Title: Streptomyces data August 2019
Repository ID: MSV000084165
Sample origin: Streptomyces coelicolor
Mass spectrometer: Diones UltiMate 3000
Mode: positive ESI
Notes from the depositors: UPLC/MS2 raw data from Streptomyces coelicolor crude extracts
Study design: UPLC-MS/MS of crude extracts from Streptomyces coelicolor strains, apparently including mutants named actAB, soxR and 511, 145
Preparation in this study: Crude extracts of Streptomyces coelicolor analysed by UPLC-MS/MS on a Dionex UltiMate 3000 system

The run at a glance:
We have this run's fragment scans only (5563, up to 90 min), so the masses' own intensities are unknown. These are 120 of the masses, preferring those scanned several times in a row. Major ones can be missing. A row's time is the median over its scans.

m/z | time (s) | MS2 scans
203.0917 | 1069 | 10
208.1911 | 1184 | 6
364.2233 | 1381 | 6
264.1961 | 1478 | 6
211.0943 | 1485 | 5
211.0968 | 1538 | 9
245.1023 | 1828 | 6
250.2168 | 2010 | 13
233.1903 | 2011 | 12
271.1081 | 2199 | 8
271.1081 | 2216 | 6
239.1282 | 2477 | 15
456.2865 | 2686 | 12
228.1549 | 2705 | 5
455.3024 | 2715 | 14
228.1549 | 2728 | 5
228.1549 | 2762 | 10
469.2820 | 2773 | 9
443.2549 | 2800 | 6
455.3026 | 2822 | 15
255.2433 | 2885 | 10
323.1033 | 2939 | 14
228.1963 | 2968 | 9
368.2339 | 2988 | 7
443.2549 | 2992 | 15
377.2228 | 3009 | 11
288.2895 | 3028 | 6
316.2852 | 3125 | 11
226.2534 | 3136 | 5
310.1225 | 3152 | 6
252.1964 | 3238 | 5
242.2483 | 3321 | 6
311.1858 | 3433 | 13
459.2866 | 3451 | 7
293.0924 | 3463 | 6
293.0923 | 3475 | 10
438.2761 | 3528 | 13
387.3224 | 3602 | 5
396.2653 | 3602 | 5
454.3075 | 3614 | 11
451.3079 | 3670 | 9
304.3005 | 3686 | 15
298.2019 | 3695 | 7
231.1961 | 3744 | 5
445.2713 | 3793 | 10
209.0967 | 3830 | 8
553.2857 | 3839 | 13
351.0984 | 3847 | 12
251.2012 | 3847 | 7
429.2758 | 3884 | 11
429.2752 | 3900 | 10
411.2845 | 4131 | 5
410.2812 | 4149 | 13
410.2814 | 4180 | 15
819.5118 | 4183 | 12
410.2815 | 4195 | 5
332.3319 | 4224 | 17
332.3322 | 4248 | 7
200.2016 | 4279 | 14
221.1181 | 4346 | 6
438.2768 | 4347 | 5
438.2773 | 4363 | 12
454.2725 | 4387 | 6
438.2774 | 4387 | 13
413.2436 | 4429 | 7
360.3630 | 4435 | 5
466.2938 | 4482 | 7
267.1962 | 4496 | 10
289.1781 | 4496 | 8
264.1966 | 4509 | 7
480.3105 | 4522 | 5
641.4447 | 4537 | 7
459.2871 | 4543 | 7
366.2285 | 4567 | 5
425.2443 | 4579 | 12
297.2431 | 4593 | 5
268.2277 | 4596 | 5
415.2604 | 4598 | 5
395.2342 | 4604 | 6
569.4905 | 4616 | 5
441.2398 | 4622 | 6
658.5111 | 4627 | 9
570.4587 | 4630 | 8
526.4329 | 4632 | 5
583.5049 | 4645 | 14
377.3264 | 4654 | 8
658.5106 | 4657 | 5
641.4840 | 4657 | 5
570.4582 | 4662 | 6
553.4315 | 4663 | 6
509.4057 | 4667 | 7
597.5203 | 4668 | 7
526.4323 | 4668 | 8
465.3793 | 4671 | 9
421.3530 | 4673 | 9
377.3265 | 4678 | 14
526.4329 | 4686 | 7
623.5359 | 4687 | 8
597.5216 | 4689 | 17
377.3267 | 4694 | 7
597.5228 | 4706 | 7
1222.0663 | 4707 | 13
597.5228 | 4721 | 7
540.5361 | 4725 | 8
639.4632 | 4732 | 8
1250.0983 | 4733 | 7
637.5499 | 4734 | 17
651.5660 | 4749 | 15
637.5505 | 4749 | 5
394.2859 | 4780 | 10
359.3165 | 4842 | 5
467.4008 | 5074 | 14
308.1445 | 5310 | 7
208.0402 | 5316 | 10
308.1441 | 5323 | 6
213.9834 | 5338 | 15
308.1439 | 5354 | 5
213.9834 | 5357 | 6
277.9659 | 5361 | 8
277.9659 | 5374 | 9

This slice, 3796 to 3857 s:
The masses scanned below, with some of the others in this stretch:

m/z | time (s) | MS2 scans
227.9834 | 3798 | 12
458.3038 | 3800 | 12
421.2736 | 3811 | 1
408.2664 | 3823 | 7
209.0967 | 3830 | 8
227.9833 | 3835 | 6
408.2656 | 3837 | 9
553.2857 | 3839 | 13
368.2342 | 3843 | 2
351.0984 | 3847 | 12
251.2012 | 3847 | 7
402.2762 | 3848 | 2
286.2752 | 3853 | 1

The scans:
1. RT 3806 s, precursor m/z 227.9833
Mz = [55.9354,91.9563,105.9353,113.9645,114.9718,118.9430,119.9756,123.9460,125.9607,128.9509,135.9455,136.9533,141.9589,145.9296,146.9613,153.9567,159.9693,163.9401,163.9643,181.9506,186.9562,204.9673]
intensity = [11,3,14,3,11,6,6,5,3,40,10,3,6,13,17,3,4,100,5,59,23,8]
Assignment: Reads as inorganic or metal-containing ion.

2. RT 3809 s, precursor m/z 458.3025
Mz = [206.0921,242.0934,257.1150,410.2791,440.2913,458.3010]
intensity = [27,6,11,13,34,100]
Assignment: Composition C26H40N3O4+; not identified further.
Peaks:
  206.0921 C10H12N3O2+
  242.0934 C13H12N3O2+
  410.2791 C25H36N3O2+ (loss of CH4O2)
  440.2913 C26H38N3O3+ (loss of H2O)
  458.3010 C26H40N3O4+ (precursor)

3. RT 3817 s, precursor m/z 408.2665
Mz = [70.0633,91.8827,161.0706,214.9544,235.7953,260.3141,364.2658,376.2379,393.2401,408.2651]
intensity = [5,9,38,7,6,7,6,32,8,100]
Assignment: Tentative composition C25H34N3O2+.
Peaks:
  161.0706 C9H9N2O+
  376.2379 C24H30N3O+ (loss of CH4O)
  393.2401 C24H31N3O2+•
  408.2651 C25H34N3O2+ (precursor)

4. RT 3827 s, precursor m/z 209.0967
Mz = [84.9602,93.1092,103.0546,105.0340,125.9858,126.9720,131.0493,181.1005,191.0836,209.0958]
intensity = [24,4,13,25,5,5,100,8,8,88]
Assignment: Chalcone, O=C(C=Cc1ccccc1)c1ccccc1; C15H12O, [M+H]+. No standard was run. Class: Linear 1,3-diarylpropanoids.
Peaks:
  103.0546 C8H7+
  105.0340 C7H5O+ benzoyl
  131.0493 C9H7O+ (loss of C6H6)
  209.0958 C15H13O+ (precursor)
Structure candidates for C15H12O [M+H]+, most likely first:
  Chalcone, O=C(C=Cc1ccccc1)c1ccccc1 0.97
  something else 0.03

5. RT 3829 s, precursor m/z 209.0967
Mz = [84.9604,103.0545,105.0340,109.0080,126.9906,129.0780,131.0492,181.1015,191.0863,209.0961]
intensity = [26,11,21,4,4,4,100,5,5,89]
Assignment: Chalcone, O=C(C=Cc1ccccc1)c1ccccc1; C15H12O, [M+H]+. No standard was run.
Peaks:
  103.0545 C8H7+
  105.0340 C7H5O+ benzoyl
  131.0492 C9H7O+ (loss of C6H6)
  181.1015 C14H13+ (loss of CO)
  191.0863 C15H11+ (loss of H2O)
  209.0961 C15H13O+ (precursor)
Structure candidates for C15H12O [M+H]+, most likely first:
  Chalcone, O=C(C=Cc1ccccc1)c1ccccc1 0.97
  something else 0.03

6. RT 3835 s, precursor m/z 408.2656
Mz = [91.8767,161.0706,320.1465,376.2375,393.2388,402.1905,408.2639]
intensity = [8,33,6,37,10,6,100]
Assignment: Tentative composition C25H34N3O2+. A better scan would help confirm this.
Peaks:
  161.0706 C9H9N2O+
  376.2375 C24H30N3O+ (loss of CH4O)
  408.2639 C25H34N3O2+ (precursor)
Structure candidates for C25H33N3O2 [M+H]+, most likely first:
  COc1cc(-c2ccc[nH]2)[nH]c1C=C1C=CC(CCCCCCCCCC(C)=O)=N1 0.19
  CCC(O)CC1CCCCCCc2cc1c(C=C1N=C(c3ccc[nH]3)C=C1OC)[nH]2 0.08
  CCOCC1(CCc2ccccc2)CCN(Cc2ccc3c(c2)[nH]c(=O)n3C)CC1 0.03
  something else 0.70

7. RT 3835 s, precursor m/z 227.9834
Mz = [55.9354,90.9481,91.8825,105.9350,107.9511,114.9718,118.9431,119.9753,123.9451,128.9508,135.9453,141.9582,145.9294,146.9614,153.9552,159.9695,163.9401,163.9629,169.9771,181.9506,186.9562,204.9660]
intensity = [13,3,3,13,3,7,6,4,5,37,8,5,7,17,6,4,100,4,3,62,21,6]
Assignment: Reads as inorganic or metal-containing ion.

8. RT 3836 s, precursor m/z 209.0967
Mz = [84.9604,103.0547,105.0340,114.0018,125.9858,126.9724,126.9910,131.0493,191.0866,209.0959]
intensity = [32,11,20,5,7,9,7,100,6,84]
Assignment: [M+H]+ of C15H12O; best candidate, uncertain: Chalcone, O=C(C=Cc1ccccc1)c1ccccc1.
Peaks:
  103.0547 C8H7+
  105.0340 C7H5O+
  131.0493 C9H7O+ (loss of C6H6)
  191.0866 C15H11+ (loss of H2O)
  209.0959 C15H13O+ (precursor)
Structure candidates for C15H12O [M+H]+, most likely first:
  Chalcone, O=C(C=Cc1ccccc1)c1ccccc1 0.57
  3,3-diphenylprop-1-en-1-one, O=C=CC(c1ccccc1)c1ccccc1 0.05
  something else 0.38

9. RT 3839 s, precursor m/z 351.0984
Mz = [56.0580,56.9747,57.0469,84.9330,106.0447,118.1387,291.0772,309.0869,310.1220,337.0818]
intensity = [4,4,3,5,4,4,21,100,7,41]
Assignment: C19H15N2O5+; most likely C19H14N2O5 as [M+H]+. No structure assigned.
Peaks:
  291.0772 C17H11N2O3+ (loss of C2H4O2)
  309.0869 C17H13N2O4+ (loss of C2H2O)
  337.0818 C18H13N2O5+ (loss of CH2)
Structure candidates for C19H14N2O5 [M+H]+, most likely first:
  COC(=O)c1cc2c([nH]c3ccccc32)c(-c2ccc(C(=O)OC)o2)n1 (in silico) 0.16
  something else 0.84

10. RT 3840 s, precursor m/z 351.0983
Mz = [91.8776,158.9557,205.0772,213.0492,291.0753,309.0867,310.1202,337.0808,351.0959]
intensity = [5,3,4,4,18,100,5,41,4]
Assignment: C19H15N2O5+; most likely C19H14N2O5 as [M+H]+. No structure assigned.
Peaks:
  309.0867 C17H13N2O4+ (loss of C2H2O)
  337.0808 C18H13N2O5+ (loss of CH2)
  351.0959 C19H15N2O5+ (precursor)
Structure candidates for C19H14N2O5 [M+H]+, most likely first:
  COC(=O)c1cc2c([nH]c3ccccc32)c(-c2ccc(C(=O)OC)o2)n1 (in silico) 0.16
  something else 0.84

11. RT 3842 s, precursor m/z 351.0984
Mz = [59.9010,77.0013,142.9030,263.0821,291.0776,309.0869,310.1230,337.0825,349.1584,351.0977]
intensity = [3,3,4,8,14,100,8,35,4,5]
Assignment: C19H15N2O5+; most likely C19H14N2O5 as [M+H]+. No structure assigned.
Peaks:
  263.0821 C16H11N2O2+ (loss of C3H4O3)
  291.0776 C17H11N2O3+ (loss of C2H4O2)
  309.0869 C17H13N2O4+ (loss of C2H2O)
  337.0825 C18H13N2O5+ (loss of CH2)
  351.0977 C19H15N2O5+ (precursor)
Structure candidates for C19H14N2O5 [M+H]+, most likely first:
  COC(=O)c1cc2c([nH]c3ccccc32)c(-c2ccc(C(=O)OC)o2)n1 (in silico) 0.16
  something else 0.84

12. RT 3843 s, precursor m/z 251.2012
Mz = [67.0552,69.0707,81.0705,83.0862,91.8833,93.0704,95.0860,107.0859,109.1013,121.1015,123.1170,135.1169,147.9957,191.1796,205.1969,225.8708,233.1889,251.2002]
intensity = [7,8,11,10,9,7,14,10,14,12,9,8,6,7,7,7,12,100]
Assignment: Composition C16H27O2+; not identified further.
Peaks:
  67.0552 C5H7+
  69.0707 C5H9+
  81.0705 C6H9+
  83.0862 C6H11+
  93.0704 C7H9+
  95.0860 C7H11+
  107.0859 C8H11+
  109.1013 C8H13+
  121.1015 C9H13+
  123.1170 C9H15+
  135.1169 C10H15+
  191.1796 C14H23+ (loss of C2H4O2)
  251.2002 C16H27O2+ (precursor)

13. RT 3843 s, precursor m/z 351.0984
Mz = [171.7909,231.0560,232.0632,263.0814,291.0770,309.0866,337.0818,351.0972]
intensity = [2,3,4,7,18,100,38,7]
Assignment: C19H15N2O5+; most likely C19H14N2O5 as [M+H]+. No structure assigned.
Peaks:
  263.0814 C16H11N2O2+ (loss of C3H4O3)
  291.0770 C17H11N2O3+ (loss of C2H4O2)
  309.0866 C17H13N2O4+ (loss of C2H2O)
  337.0818 C18H13N2O5+ (loss of CH2)
  351.0972 C19H15N2O5+ (precursor)
Structure candidates for C19H14N2O5 [M+H]+, most likely first:
  COC(=O)c1cc2c([nH]c3ccccc32)c(-c2ccc(C(=O)OC)o2)n1 (in silico) 0.16
  something else 0.84

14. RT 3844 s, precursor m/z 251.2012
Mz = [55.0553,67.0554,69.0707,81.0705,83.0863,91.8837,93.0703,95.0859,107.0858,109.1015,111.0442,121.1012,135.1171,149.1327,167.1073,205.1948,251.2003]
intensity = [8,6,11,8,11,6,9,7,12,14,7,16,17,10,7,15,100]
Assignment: Composition C16H27O2+; not identified further.
Peaks:
  55.0553 C4H7+
  67.0554 C5H7+
  69.0707 C5H9+
  81.0705 C6H9+
  83.0863 C6H11+
  93.0703 C7H9+
  95.0859 C7H11+
  107.0858 C8H11+
  109.1015 C8H13+
  111.0442 C6H7O2+
  121.1012 C9H13+
  135.1171 C10H15+
  149.1327 C11H17+
  167.1073 C10H15O2+ (loss of C6H12)
  205.1948 C15H25+ (loss of CH2O2)
  251.2003 C16H27O2+ (precursor)

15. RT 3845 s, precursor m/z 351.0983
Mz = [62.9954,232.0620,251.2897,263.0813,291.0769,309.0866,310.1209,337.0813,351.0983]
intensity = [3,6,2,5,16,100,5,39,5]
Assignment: C19H15N2O5+; most likely C19H14N2O5 as [M+H]+. No structure assigned.
Peaks:
  232.0620 C12H10NO4+
  263.0813 C16H11N2O2+ (loss of C3H4O3)
  291.0769 C17H11N2O3+ (loss of C2H4O2)
  309.0866 C17H13N2O4+ (loss of C2H2O)
  337.0813 C18H13N2O5+ (loss of CH2)
  351.0983 C19H15N2O5+ (precursor)
Structure candidates for C19H14N2O5 [M+H]+, most likely first:
  COC(=O)c1cc2c([nH]c3ccccc32)c(-c2ccc(C(=O)OC)o2)n1 (in silico) 0.16
  something else 0.84

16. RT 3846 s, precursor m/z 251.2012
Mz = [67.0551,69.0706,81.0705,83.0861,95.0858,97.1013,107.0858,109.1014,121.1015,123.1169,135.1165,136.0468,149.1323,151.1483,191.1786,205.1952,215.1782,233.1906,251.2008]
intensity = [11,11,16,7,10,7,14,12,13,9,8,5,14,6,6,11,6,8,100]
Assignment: C16H27O2+; most likely C16H26O2 as [M+H]+. No structure assigned.
Peaks:
  67.0551 C5H7+
  69.0706 C5H9+
  81.0705 C6H9+
  83.0861 C6H11+
  95.0858 C7H11+
  97.1013 C7H13+
  107.0858 C8H11+
  109.1014 C8H13+
  121.1015 C9H13+
  123.1169 C9H15+
  135.1165 C10H15+
  149.1323 C11H17+
  151.1483 C11H19+
  205.1952 C15H25+ (loss of CH2O2)
  233.1906 C16H25O+ (loss of H2O)
  251.2008 C16H27O2+ (precursor)

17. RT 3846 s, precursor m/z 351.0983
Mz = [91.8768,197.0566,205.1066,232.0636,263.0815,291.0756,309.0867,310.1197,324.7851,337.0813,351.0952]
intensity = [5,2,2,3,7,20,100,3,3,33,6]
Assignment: C19H15N2O5+; most likely C19H14N2O5 as [M+H]+. No structure assigned.
Peaks:
  263.0815 C16H11N2O2+ (loss of C3H4O3)
  291.0756 C17H11N2O3+ (loss of C2H4O2)
  309.0867 C17H13N2O4+ (loss of C2H2O)
  337.0813 C18H13N2O5+ (loss of CH2)
  351.0952 C19H15N2O5+ (precursor)
Structure candidates for C19H14N2O5 [M+H]+, most likely first:
  COC(=O)c1cc2c([nH]c3ccccc32)c(-c2ccc(C(=O)OC)o2)n1 (in silico) 0.16
  something else 0.84

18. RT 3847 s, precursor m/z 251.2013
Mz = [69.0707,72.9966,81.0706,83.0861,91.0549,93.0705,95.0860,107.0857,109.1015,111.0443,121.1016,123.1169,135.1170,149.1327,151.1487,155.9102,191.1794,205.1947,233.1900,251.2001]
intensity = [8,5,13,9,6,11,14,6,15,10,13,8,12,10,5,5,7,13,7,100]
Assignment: Composition C16H27O2+; not identified further.
Peaks:
  69.0707 C5H9+
  81.0706 C6H9+
  83.0861 C6H11+
  91.0549 C7H7+
  93.0705 C7H9+
  95.0860 C7H11+
  107.0857 C8H11+
  109.1015 C8H13+
  111.0443 C6H7O2+
  121.1016 C9H13+
  123.1169 C9H15+
  135.1170 C10H15+
  149.1327 C11H17+
  151.1487 C11H19+
  191.1794 C14H23+ (loss of C2H4O2)
  205.1947 C15H25+ (loss of CH2O2)
  233.1900 C16H25O+ (loss of H2O)
  251.2001 C16H27O2+ (precursor)

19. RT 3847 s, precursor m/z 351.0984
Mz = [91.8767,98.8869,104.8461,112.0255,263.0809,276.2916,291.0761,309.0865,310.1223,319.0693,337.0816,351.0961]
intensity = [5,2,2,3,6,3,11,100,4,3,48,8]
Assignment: C19H15N2O5+; most likely C19H14N2O5 as [M+H]+. No structure assigned.
Peaks:
  263.0809 C16H11N2O2+ (loss of C3H4O3)
  291.0761 C17H11N2O3+ (loss of C2H4O2)
  309.0865 C17H13N2O4+ (loss of C2H2O)
  337.0816 C18H13N2O5+ (loss of CH2)
  351.0961 C19H15N2O5+ (precursor)
Structure candidates for C19H14N2O5 [M+H]+, most likely first:
  COC(=O)c1cc2c([nH]c3ccccc32)c(-c2ccc(C(=O)OC)o2)n1 (in silico) 0.16
  something else 0.84

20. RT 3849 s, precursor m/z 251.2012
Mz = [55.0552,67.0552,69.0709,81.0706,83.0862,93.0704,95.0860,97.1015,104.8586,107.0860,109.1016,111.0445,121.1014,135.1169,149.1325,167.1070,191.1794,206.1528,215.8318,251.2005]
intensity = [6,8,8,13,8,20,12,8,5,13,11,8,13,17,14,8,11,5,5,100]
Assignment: C16H27O2+; most likely C16H26O2 as [M+H]+. No structure assigned.
Peaks:
  55.0552 C4H7+
  67.0552 C5H7+
  69.0709 C5H9+
  81.0706 C6H9+
  83.0862 C6H11+
  93.0704 C7H9+
  95.0860 C7H11+
  97.1015 C7H13+
  107.0860 C8H11+
  109.1016 C8H13+
  111.0445 C6H7O2+
  121.1014 C9H13+
  135.1169 C10H15+
  149.1325 C11H17+
  167.1070 C10H15O2+ (loss of C6H12)
  191.1794 C14H23+ (loss of C2H4O2)
  251.2005 C16H27O2+ (precursor)
Structure candidates for C16H26O2 [M+H]+, most likely first:
  Sclareolide, CC1(C)CCCC2(C)C1CCC1(C)OC(=O)CC12 0.10
  something else 0.90

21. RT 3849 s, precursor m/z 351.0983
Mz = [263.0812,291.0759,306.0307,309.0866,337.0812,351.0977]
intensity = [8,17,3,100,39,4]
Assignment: C19H15N2O5+; most likely C19H14N2O5 as [M+H]+. No structure assigned.
Peaks:
  263.0812 C16H11N2O2+ (loss of C3H4O3)
  291.0759 C17H11N2O3+ (loss of C2H4O2)
  309.0866 C17H13N2O4+ (loss of C2H2O)
  337.0812 C18H13N2O5+ (loss of CH2)
  351.0977 C19H15N2O5+ (precursor)
Structure candidates for C19H14N2O5 [M+H]+, most likely first:
  COC(=O)c1cc2c([nH]c3ccccc32)c(-c2ccc(C(=O)OC)o2)n1 (in silico) 0.16
  something else 0.84

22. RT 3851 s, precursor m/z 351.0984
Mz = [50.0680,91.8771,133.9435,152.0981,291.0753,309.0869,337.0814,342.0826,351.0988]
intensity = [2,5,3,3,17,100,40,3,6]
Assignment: C19H15N2O5+; most likely C19H14N2O5 as [M+H]+. No structure assigned.
Peaks:
  309.0869 C17H13N2O4+ (loss of C2H2O)
  337.0814 C18H13N2O5+ (loss of CH2)
  351.0988 C19H15N2O5+ (precursor)
Structure candidates for C19H14N2O5 [M+H]+, most likely first:
  COC(=O)c1cc2c([nH]c3ccccc32)c(-c2ccc(C(=O)OC)o2)n1 (in silico) 0.16
  something else 0.84

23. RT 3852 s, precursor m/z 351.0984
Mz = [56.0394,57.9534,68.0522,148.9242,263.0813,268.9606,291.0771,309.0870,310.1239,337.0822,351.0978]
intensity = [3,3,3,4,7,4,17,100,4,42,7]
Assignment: C19H15N2O5+; most likely C19H14N2O5 as [M+H]+. No structure assigned.
Peaks:
  263.0813 C16H11N2O2+ (loss of C3H4O3)
  291.0771 C17H11N2O3+ (loss of C2H4O2)
  309.0870 C17H13N2O4+ (loss of C2H2O)
  337.0822 C18H13N2O5+ (loss of CH2)
  351.0978 C19H15N2O5+ (precursor)
Structure candidates for C19H14N2O5 [M+H]+, most likely first:
  COC(=O)c1cc2c([nH]c3ccccc32)c(-c2ccc(C(=O)OC)o2)n1 (in silico) 0.16
  something else 0.84

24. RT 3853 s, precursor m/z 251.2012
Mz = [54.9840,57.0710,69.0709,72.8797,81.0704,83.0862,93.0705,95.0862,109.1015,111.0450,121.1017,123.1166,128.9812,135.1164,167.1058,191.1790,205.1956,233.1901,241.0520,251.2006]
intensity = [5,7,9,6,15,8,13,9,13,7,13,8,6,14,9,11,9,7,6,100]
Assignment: Composition C16H27O2+; not identified further.
Peaks:
  57.0710 C4H9+
  69.0709 C5H9+
  81.0704 C6H9+
  83.0862 C6H11+
  93.0705 C7H9+
  95.0862 C7H11+
  109.1015 C8H13+
  111.0450 C6H7O2+
  121.1017 C9H13+
  123.1166 C9H15+
  135.1164 C10H15+
  191.1790 C14H23+ (loss of C2H4O2)
  205.1956 C15H25+ (loss of CH2O2)
  233.1901 C16H25O+ (loss of H2O)
  251.2006 C16H27O2+ (precursor)

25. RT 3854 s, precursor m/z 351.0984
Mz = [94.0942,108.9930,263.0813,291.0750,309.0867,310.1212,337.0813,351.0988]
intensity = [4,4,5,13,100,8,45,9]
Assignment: C19H15N2O5+; most likely C19H14N2O5 as [M+H]+. No structure assigned.
Peaks:
  263.0813 C16H11N2O2+ (loss of C3H4O3)
  309.0867 C17H13N2O4+ (loss of C2H2O)
  337.0813 C18H13N2O5+ (loss of CH2)
  351.0988 C19H15N2O5+ (precursor)
Structure candidates for C19H14N2O5 [M+H]+, most likely first:
  COC(=O)c1cc2c([nH]c3ccccc32)c(-c2ccc(C(=O)OC)o2)n1 (in silico) 0.16
  something else 0.84

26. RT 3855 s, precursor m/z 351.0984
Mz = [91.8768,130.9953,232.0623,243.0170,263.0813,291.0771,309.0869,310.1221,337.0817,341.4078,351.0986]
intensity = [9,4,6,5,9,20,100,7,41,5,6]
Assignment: C19H15N2O5+; most likely C19H14N2O5 as [M+H]+. No structure assigned.
Peaks:
  263.0813 C16H11N2O2+ (loss of C3H4O3)
  291.0771 C17H11N2O3+ (loss of C2H4O2)
  309.0869 C17H13N2O4+ (loss of C2H2O)
  337.0817 C18H13N2O5+ (loss of CH2)
  351.0986 C19H15N2O5+ (precursor)
Structure candidates for C19H14N2O5 [M+H]+, most likely first:
  COC(=O)c1cc2c([nH]c3ccccc32)c(-c2ccc(C(=O)OC)o2)n1 (in silico) 0.16
  something else 0.84

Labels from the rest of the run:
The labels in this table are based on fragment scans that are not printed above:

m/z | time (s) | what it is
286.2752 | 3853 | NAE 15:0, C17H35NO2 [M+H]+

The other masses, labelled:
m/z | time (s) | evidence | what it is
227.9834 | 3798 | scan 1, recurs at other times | probably an inorganic or metal-containing ion (perhaps background, or a peak's tail)
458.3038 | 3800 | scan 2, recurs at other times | C26H40N3O4+ (perhaps background, or a peak's tail)
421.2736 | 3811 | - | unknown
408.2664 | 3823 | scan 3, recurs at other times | tentatively C25H34N3O2+ (perhaps background, or a peak's tail)
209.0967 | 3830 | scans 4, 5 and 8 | Chalcone, C15H12O [M+H]+
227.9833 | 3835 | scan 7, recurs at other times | probably an inorganic or metal-containing ion (perhaps background, or a peak's tail)
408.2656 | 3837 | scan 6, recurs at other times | tentatively C25H34N3O2+ (perhaps background, or a peak's tail)
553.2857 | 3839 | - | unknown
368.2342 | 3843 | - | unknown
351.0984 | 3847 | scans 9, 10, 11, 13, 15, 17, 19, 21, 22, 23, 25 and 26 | probably C19H14N2O5 [M+H]+
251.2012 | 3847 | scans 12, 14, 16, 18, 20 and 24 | probably C16H26O2 [M+H]+
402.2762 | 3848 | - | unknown